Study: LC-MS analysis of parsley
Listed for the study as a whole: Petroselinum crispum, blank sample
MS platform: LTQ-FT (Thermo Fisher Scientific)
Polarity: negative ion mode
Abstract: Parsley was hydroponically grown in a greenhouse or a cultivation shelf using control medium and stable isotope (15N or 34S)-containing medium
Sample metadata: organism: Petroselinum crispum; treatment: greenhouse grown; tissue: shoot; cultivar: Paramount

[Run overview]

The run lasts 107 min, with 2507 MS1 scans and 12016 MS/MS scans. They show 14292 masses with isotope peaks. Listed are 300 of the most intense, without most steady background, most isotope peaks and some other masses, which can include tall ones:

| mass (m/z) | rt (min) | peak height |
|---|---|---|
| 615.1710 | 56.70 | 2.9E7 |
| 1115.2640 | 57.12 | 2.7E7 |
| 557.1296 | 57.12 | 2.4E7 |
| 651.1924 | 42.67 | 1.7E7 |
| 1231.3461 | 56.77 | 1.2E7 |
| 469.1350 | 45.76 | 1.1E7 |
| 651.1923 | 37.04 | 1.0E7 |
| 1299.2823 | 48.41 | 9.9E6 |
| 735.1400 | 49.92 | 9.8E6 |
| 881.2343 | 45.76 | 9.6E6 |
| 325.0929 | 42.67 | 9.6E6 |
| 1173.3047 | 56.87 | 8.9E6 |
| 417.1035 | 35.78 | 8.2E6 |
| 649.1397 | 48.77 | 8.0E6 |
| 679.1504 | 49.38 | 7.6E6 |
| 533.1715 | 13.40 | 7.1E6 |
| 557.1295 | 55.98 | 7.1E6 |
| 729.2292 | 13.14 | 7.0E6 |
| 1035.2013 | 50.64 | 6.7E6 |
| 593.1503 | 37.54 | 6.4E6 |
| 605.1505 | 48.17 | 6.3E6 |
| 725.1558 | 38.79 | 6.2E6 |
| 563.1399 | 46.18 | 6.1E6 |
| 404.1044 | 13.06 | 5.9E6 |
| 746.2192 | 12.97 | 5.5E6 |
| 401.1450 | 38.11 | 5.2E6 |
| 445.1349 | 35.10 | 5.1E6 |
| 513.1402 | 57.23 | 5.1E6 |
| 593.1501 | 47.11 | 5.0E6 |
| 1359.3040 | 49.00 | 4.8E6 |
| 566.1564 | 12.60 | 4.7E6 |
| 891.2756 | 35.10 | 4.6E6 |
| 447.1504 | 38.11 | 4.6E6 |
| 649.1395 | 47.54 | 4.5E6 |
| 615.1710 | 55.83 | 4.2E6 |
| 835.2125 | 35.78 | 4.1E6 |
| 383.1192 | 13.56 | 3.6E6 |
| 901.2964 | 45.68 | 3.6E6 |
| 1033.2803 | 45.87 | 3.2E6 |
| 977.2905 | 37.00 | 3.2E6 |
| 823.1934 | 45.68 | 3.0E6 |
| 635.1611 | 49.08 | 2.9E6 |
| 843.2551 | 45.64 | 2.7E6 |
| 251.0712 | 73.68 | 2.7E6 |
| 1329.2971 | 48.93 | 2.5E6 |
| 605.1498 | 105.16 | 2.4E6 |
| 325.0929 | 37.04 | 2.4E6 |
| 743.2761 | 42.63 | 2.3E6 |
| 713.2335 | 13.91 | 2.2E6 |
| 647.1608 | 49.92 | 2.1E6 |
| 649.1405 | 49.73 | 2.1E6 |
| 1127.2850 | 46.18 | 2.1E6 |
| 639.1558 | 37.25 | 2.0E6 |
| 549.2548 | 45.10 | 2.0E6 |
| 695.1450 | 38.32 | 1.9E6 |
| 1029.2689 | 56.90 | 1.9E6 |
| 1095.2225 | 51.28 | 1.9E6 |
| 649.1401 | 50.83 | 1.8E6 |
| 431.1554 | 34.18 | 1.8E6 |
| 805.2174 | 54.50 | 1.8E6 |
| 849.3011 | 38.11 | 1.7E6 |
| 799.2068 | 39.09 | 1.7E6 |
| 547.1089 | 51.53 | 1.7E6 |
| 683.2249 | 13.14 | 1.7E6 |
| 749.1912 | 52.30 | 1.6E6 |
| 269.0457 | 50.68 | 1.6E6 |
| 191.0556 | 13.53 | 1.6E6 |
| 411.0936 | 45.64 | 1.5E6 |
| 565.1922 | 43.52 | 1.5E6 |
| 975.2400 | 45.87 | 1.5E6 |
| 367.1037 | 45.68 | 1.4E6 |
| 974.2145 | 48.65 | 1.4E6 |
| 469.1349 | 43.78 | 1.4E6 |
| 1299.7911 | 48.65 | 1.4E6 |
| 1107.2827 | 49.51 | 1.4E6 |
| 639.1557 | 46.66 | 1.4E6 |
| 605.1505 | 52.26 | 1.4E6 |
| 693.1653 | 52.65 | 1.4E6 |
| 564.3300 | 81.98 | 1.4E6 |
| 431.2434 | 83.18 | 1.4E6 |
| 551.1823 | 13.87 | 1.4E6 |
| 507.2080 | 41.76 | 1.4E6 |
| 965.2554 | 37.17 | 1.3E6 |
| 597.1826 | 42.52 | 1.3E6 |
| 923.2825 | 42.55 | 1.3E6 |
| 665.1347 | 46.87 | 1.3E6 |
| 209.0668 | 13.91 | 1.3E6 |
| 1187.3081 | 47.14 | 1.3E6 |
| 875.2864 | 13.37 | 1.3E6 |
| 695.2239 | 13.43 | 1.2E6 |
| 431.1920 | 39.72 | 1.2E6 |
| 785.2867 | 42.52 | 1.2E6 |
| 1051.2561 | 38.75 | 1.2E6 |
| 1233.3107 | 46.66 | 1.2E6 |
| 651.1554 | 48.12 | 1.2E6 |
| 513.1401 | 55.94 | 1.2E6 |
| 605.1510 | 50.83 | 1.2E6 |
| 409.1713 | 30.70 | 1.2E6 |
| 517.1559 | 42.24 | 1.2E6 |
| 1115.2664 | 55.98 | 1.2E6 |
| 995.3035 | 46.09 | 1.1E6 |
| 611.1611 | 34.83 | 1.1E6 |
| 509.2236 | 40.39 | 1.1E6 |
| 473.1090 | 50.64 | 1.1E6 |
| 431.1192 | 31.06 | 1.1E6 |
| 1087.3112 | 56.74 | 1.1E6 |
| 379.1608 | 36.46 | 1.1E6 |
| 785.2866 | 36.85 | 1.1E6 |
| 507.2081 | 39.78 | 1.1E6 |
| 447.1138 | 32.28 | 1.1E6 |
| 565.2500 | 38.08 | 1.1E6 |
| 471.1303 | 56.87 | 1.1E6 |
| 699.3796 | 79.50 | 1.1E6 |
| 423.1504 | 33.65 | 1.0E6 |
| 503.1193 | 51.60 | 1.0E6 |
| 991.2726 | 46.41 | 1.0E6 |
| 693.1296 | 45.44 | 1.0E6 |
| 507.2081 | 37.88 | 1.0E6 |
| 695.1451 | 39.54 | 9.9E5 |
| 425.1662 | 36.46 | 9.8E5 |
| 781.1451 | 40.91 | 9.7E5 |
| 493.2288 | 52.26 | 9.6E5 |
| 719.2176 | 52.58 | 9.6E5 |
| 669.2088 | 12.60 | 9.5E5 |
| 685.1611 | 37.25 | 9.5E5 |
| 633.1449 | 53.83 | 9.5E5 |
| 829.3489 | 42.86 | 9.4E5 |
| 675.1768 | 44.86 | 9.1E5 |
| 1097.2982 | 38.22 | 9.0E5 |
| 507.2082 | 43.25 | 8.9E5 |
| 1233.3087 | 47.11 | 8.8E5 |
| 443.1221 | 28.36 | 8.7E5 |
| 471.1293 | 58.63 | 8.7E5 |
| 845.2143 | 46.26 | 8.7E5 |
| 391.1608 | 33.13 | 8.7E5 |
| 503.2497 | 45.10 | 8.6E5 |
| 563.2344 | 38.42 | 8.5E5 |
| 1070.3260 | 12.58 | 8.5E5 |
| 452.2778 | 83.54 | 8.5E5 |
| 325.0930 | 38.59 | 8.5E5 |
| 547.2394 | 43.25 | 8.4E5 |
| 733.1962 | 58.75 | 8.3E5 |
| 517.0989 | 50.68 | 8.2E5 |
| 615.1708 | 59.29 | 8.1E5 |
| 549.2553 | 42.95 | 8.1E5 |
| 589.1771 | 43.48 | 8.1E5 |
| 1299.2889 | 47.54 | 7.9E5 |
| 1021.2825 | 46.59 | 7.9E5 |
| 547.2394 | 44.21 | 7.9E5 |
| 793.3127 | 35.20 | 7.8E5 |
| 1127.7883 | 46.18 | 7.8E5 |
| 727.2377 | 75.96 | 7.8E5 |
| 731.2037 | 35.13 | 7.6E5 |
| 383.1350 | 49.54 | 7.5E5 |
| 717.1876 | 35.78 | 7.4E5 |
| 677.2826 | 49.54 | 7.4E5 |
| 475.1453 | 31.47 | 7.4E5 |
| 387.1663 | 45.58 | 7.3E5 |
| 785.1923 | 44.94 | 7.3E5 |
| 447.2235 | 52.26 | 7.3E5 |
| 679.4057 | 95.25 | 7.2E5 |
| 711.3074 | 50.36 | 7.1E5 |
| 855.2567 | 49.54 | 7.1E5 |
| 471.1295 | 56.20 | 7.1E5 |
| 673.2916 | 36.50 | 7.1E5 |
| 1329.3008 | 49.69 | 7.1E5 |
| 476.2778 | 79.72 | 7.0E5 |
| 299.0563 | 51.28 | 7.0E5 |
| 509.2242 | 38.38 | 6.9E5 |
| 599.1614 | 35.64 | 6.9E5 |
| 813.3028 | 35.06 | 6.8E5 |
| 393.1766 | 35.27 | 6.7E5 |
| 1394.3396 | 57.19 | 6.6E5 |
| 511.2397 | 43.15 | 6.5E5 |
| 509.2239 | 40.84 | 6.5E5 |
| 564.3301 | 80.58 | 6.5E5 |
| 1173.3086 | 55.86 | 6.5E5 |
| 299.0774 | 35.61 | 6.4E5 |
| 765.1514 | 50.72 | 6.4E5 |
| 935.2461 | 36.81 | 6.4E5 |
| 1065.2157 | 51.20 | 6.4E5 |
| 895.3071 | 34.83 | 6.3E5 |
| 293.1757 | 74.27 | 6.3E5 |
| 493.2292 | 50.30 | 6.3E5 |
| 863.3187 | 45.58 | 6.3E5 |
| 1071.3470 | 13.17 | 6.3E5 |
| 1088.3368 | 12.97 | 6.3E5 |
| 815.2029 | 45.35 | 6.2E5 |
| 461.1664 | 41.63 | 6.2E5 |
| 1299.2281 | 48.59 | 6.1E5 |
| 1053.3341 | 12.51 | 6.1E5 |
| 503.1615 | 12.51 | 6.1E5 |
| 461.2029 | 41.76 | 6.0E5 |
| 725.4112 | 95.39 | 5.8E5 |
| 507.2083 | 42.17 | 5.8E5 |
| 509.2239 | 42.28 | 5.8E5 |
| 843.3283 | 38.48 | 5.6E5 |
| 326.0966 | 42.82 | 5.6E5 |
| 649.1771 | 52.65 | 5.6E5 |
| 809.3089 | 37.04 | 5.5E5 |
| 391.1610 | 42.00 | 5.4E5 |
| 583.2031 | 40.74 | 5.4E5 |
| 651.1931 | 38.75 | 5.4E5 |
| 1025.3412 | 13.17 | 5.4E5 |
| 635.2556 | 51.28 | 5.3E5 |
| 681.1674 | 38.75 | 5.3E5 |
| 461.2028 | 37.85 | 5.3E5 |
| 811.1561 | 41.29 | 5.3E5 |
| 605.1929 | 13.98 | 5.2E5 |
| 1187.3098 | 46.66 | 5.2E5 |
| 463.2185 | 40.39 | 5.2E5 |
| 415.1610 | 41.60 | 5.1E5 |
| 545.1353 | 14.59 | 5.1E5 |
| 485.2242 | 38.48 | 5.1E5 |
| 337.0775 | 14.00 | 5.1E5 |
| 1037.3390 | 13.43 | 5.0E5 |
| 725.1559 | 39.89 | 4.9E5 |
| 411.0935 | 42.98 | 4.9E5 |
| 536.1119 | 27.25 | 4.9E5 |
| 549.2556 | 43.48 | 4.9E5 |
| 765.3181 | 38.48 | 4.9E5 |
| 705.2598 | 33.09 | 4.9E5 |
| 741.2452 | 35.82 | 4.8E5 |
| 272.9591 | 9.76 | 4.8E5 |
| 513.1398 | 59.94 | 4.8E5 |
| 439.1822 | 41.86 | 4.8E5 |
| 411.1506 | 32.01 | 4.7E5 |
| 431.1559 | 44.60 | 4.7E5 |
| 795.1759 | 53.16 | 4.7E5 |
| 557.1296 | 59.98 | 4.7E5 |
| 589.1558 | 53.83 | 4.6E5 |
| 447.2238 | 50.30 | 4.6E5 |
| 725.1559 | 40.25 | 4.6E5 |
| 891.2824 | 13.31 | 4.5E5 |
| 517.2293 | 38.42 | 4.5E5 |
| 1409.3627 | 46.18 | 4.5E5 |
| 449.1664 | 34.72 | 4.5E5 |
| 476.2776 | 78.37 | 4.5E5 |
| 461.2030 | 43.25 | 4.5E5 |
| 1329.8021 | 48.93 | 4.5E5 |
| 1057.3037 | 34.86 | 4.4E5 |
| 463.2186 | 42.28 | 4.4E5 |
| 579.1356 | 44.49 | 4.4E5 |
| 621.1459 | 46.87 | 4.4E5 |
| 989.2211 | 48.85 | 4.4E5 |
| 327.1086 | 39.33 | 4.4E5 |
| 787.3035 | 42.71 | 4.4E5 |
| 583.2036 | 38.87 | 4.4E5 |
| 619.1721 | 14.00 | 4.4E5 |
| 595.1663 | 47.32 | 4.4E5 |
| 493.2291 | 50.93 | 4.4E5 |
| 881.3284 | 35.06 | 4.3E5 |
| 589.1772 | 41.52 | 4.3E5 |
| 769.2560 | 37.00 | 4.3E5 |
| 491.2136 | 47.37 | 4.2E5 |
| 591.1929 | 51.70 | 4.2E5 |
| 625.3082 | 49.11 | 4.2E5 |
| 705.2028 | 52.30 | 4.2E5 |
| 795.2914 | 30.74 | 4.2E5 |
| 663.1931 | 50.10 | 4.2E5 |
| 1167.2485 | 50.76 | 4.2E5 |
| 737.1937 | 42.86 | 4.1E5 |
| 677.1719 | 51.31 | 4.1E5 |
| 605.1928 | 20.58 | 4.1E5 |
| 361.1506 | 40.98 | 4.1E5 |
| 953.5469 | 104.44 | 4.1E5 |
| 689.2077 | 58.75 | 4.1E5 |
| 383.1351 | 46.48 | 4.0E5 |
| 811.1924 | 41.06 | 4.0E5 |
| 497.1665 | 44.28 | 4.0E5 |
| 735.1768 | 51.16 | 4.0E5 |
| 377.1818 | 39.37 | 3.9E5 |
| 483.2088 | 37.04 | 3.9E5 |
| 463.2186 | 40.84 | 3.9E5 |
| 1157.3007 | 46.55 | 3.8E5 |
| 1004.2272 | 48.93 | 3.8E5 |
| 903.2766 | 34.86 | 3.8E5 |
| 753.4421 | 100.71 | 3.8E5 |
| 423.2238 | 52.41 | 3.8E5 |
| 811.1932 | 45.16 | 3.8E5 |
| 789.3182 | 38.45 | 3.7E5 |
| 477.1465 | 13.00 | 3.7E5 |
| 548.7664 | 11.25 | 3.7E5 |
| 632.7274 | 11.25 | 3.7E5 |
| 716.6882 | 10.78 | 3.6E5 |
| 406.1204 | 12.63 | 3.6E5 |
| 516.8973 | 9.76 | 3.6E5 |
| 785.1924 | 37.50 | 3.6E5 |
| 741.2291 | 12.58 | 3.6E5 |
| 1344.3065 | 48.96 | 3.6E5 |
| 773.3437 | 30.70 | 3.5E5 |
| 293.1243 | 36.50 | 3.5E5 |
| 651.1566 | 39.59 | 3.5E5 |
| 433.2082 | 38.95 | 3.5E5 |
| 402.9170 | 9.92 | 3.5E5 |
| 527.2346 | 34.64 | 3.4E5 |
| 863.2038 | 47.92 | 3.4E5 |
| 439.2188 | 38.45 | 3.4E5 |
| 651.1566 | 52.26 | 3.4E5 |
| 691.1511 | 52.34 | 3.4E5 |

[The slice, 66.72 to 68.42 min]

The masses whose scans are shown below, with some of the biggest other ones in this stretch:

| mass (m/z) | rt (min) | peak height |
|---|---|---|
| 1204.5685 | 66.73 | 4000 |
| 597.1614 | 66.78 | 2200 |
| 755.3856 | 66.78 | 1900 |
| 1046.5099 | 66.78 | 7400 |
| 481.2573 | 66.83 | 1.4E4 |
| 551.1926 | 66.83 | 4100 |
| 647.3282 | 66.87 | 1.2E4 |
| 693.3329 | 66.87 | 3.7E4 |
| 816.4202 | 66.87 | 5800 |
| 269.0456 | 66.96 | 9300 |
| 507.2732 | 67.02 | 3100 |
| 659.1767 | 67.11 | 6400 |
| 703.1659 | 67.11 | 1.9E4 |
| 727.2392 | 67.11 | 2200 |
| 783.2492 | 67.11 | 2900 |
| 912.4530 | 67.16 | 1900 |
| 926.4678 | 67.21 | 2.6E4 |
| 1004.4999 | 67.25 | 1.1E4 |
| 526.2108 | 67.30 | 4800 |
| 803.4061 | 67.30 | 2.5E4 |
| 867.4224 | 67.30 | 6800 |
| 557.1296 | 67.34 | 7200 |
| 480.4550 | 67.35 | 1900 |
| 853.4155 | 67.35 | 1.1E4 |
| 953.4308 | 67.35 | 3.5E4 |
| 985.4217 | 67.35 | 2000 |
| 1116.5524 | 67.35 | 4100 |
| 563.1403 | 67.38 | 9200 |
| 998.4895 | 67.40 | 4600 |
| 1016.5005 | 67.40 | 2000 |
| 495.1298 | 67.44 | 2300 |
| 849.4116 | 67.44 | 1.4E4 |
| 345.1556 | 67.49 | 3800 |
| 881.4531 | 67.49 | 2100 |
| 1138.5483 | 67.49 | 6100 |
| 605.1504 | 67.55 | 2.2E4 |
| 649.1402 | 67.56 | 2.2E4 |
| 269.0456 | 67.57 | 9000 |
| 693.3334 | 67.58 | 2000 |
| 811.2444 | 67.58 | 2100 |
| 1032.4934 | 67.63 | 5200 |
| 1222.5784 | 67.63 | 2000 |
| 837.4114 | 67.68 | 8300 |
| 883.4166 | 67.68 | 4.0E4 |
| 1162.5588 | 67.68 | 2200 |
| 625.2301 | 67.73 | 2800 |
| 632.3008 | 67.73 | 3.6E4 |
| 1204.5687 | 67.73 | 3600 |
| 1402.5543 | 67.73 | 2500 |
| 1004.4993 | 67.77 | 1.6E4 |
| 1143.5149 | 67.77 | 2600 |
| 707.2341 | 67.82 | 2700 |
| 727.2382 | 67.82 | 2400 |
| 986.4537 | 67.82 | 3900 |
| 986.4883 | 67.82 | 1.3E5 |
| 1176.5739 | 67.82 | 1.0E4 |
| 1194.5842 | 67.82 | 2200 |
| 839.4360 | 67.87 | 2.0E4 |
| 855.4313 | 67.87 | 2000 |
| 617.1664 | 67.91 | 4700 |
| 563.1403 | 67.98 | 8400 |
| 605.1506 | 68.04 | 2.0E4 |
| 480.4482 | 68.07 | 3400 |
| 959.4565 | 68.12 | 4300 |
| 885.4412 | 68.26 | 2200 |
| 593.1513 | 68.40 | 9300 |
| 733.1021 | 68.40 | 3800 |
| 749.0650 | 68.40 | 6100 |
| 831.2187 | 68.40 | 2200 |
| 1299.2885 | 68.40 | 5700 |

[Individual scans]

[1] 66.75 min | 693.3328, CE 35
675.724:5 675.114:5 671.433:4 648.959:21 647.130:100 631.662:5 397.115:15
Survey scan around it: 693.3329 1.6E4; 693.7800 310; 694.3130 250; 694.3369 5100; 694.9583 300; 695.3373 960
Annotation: Ion formula probably C32H53O16-. A better scan would help confirm this. Much of the strong signal is not assigned to this ion.

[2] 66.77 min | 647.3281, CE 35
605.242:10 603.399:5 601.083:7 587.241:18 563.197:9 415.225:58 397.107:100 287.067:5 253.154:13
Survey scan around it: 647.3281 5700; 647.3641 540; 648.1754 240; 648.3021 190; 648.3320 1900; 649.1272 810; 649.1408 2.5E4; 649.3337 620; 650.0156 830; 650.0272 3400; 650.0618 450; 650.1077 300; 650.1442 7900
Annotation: Ion formula probably C31H51O14-. Another ion of the same compound would help confirm this. Much of the strong signal is not assigned to this ion.

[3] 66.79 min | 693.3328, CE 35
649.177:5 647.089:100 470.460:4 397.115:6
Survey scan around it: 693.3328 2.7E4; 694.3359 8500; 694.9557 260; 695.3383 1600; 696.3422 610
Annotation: Ion formula probably C32H53O16-. A better scan would help confirm this. Much of the strong signal is not assigned to this ion.

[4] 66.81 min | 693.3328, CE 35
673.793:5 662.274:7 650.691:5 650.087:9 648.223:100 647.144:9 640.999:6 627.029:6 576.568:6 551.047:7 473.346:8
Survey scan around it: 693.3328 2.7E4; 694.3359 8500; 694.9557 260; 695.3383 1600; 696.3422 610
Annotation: Ion formula probably C32H53O16-. A better scan would help confirm this. Much of the strong signal is not assigned to this ion.

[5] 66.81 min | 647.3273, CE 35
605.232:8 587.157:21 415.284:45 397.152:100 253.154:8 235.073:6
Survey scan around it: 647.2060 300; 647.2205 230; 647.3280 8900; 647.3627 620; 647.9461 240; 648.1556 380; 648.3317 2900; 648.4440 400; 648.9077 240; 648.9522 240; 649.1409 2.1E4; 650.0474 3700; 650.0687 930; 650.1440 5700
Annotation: Ion formula probably C31H51O14-. Another ion of the same compound would help confirm this.
Peaks: 397.152 = C19H25O9-; 415.284 = C26H39O4-

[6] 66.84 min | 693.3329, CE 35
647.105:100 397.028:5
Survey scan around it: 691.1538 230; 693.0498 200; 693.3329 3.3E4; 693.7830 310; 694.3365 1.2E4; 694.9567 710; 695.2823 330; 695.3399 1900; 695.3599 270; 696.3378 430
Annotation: Ion formula probably C32H53O16-. A better scan would help confirm this. Much of the strong signal is not assigned to this ion.

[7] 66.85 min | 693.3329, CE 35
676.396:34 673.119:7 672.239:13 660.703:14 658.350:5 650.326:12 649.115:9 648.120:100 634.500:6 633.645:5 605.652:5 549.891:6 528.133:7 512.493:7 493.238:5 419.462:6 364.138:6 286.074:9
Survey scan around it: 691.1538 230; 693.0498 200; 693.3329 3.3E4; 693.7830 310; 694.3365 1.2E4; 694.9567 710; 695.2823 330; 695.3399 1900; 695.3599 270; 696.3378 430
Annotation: Ion formula probably C32H53O16-. A better scan would help confirm this. Much of the strong signal is not assigned to this ion.

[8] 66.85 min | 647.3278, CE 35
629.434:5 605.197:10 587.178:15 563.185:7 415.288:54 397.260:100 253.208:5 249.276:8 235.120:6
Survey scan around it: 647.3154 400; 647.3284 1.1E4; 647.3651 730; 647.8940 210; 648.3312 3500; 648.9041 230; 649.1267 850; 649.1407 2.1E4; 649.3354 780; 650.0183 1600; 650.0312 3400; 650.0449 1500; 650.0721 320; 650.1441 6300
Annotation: Ion formula probably C31H51O14-. Another ion of the same compound would help confirm this.
Peaks: 397.260 = C22H37O6-

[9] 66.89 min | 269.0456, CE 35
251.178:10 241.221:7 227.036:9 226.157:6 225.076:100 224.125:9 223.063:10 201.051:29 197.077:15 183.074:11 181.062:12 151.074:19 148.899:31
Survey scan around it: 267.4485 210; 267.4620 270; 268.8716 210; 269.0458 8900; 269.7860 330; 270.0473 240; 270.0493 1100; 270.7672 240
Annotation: Ion formula probably C15H9O5-. Much of the strong signal is not assigned to this ion.

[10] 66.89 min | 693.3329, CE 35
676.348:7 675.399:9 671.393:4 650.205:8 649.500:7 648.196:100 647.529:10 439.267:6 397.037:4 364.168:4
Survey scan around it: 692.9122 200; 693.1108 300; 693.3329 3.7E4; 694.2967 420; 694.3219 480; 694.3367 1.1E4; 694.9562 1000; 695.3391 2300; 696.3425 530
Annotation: Ion formula probably C32H53O16-. A better scan would help confirm this. Much of the strong signal is not assigned to this ion.

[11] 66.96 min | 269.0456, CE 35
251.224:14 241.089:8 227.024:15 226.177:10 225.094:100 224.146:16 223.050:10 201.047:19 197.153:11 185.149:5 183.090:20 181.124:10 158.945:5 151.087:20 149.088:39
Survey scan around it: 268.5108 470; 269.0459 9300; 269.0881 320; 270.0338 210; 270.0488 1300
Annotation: Ion formula probably C15H9O5-. May be an in-source fragment. Much of the strong signal is not assigned to this ion.

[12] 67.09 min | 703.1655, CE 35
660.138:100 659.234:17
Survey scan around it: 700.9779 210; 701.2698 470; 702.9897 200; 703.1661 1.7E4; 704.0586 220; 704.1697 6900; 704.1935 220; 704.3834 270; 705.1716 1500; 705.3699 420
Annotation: Ranked ion formulas (unconfirmed): C28H35N2O17S-, score 0.37. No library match.

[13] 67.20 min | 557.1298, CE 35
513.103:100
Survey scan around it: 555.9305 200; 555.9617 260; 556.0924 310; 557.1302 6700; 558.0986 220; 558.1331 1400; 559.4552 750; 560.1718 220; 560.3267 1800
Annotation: Ranked ion formulas (unconfirmed): C27H25O13-, score 0.77. Top candidate: [M-H]- of C27H26O13. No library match.

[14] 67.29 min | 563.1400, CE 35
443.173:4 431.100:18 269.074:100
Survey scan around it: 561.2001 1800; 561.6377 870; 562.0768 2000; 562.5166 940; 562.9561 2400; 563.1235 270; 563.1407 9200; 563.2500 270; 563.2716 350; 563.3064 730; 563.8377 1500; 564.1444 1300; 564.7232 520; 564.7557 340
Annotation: Ion formula probably C26H27O14-. A better scan would help confirm this. Much of the strong signal is not assigned to this ion.

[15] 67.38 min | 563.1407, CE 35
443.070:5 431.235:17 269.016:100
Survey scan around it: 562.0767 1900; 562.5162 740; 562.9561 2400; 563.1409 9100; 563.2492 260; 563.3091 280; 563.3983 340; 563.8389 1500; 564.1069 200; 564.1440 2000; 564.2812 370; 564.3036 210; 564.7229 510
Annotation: Ion formula probably C26H27O14-. A better scan would help confirm this.
Peaks: 269.016 = C7H9O11-

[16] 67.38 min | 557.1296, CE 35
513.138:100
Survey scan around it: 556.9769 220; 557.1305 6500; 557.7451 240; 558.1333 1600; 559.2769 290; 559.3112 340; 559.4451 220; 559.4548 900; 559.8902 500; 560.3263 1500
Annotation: Ranked ion formulas (unconfirmed): C27H25O13-, score 0.81. Top candidate: [M-H]- of C27H26O13. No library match.

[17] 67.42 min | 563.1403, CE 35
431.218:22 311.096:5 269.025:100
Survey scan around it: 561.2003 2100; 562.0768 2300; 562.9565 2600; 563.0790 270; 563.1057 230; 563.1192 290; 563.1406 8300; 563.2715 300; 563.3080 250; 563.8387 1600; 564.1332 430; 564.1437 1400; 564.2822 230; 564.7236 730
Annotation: Ion formula probably C26H27O14-. A better scan would help confirm this.

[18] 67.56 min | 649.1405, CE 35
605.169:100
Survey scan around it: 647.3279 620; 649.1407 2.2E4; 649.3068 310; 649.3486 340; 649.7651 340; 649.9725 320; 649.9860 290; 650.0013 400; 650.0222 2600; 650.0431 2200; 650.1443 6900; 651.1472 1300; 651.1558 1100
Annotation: Ion formula probably C29H29O17-. A better scan would help confirm this. Much of the strong signal is not assigned to this ion.

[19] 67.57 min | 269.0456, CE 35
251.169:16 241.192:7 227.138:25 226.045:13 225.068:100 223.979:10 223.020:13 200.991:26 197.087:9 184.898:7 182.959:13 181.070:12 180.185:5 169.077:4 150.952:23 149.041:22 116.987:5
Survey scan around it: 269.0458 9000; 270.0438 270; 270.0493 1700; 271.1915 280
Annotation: Ion formula probably C15H9O5-. Much of the strong signal is not assigned to this ion.

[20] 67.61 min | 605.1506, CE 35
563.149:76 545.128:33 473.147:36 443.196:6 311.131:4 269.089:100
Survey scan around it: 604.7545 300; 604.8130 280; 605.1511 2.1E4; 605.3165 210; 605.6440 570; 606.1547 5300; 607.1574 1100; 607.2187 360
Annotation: The ion is C28H29O15-. A better scan would help confirm this.

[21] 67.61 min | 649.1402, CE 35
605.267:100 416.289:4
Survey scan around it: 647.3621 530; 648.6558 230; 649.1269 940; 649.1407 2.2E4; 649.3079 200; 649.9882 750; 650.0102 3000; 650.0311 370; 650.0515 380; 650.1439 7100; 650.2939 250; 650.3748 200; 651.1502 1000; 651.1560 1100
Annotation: Ion formula probably C29H29O17-. A better scan would help confirm this. Much of the strong signal is not assigned to this ion.

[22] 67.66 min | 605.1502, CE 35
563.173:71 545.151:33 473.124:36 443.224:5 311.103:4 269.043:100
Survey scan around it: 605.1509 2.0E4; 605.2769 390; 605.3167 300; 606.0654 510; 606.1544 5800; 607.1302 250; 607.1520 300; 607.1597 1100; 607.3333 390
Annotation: The ion is C28H29O15-. A better scan would help confirm this. Much of the strong signal is not assigned to this ion.

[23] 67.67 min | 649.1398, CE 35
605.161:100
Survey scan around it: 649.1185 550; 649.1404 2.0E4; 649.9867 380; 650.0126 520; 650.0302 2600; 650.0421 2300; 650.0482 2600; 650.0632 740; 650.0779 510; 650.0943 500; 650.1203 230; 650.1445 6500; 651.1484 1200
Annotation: Ion formula probably C29H29O17-. A better scan would help confirm this. Much of the strong signal is not assigned to this ion.

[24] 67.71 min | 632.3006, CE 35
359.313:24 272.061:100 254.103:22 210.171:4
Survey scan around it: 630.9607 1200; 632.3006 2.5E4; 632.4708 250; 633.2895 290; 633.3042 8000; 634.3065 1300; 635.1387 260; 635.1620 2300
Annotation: Ion formula probably C35H43ClN5O4-.
Peaks: 254.103 = C7H17ClN5O3-; 272.061 = C16H13ClO2-•

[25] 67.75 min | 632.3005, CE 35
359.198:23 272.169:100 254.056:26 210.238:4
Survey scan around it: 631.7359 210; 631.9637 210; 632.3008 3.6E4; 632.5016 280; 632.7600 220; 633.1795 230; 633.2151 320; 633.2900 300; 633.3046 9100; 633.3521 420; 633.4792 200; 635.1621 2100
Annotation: Ranked ion formulas (unconfirmed): C32H46N3O8S-, score 0.31. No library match.

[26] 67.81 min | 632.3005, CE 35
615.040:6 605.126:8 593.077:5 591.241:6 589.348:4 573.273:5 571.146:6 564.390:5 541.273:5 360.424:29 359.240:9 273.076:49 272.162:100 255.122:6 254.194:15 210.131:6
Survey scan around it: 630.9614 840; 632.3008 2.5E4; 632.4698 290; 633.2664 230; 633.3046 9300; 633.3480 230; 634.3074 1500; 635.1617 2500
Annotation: Ranked ion formulas (unconfirmed): C38H44F2NO3S-, score 0.17. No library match.

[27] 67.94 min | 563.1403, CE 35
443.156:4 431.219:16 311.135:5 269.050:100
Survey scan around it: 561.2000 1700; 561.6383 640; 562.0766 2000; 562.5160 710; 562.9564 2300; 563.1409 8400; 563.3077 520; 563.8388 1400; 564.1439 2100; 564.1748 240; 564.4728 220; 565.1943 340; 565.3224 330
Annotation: The ion is C26H27O14-. A better scan would help confirm this.

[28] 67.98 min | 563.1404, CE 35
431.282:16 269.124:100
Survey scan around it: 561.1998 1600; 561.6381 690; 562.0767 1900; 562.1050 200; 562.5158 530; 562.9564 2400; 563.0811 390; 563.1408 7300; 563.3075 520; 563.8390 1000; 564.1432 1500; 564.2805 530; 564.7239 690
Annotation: Ion formula probably C26H27O14-.

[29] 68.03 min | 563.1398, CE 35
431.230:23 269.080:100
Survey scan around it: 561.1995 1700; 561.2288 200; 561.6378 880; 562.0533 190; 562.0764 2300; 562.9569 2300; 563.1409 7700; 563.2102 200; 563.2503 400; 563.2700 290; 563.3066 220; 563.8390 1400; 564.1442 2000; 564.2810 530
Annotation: Ion formula probably C26H27O14-. A better scan would help confirm this.

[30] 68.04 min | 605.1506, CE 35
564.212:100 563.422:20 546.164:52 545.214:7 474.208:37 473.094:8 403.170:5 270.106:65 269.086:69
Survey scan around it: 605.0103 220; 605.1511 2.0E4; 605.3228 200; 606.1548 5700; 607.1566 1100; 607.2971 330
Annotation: Ion formula probably C28H29O15-. Much of the strong signal is not assigned to this ion.

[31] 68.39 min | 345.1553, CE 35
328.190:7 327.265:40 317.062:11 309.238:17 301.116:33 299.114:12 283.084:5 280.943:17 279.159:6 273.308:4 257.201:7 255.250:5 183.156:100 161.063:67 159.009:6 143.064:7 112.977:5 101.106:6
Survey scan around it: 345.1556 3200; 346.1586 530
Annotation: Ion formula probably C16H25O8-. Much of the strong signal is not assigned to this ion.

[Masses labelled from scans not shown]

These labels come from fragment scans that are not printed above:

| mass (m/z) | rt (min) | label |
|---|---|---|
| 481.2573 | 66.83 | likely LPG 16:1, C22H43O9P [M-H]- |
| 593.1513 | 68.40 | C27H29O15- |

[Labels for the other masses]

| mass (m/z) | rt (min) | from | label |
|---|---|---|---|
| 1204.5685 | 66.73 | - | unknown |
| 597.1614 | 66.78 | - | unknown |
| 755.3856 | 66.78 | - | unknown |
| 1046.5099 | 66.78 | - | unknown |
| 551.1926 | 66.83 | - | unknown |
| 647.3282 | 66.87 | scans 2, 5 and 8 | tentatively C31H51O14- (the spectrum may be mixed) |
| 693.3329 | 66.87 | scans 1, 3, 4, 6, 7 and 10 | tentatively C32H53O16- (the spectrum may be mixed) |
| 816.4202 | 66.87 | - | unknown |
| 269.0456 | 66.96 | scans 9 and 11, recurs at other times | tentatively C15H9O5- (the spectrum may be mixed) (perhaps background, or a peak's tail) |
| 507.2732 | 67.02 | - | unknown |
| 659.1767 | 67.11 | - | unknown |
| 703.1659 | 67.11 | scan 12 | unknown |
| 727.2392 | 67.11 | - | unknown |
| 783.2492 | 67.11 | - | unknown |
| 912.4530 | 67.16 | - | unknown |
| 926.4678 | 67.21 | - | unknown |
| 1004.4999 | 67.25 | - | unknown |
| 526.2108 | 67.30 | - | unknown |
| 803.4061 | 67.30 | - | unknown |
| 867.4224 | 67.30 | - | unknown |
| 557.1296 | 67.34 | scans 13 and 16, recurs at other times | unknown (perhaps background, or a peak's tail) |
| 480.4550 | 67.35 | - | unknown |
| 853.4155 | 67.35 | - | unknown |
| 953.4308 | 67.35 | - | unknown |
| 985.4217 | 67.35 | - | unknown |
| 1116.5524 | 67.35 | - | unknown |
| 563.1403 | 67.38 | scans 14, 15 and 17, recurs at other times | tentatively C26H27O14- (the spectrum may be mixed) (perhaps background, or a peak's tail) |
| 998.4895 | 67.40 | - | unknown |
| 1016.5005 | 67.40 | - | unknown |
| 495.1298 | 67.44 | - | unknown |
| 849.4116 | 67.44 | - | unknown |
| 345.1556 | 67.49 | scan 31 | tentatively C16H25O8- (the spectrum may be mixed) |
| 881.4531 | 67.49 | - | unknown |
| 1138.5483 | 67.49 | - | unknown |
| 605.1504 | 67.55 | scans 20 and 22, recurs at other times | probably C28H29O15- (perhaps background, or a peak's tail) |
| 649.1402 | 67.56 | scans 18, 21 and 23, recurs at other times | tentatively C29H29O17- (the spectrum may be mixed) (perhaps background, or a peak's tail) |
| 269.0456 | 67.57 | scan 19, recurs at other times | tentatively C15H9O5- (the spectrum may be mixed) (perhaps background, or a peak's tail) |
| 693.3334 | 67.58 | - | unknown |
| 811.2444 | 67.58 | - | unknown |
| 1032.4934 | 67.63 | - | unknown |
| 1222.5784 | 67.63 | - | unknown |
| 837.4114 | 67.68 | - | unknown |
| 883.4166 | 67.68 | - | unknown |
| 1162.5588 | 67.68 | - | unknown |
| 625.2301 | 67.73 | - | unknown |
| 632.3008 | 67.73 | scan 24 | tentatively C35H43ClN5O4- |
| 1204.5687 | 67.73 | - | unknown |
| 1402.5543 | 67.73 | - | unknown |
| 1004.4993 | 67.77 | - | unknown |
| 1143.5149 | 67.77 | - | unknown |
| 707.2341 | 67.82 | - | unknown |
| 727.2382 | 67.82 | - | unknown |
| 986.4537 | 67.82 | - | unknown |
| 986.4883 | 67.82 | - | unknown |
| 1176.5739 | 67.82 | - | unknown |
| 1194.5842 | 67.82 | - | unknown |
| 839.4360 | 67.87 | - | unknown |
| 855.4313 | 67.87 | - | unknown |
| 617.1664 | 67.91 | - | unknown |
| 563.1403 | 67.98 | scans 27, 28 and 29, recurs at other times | probably C26H27O14- (perhaps background, or a peak's tail) |
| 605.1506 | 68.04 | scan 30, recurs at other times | tentatively C28H29O15- (the spectrum may be mixed) (perhaps background, or a peak's tail) |
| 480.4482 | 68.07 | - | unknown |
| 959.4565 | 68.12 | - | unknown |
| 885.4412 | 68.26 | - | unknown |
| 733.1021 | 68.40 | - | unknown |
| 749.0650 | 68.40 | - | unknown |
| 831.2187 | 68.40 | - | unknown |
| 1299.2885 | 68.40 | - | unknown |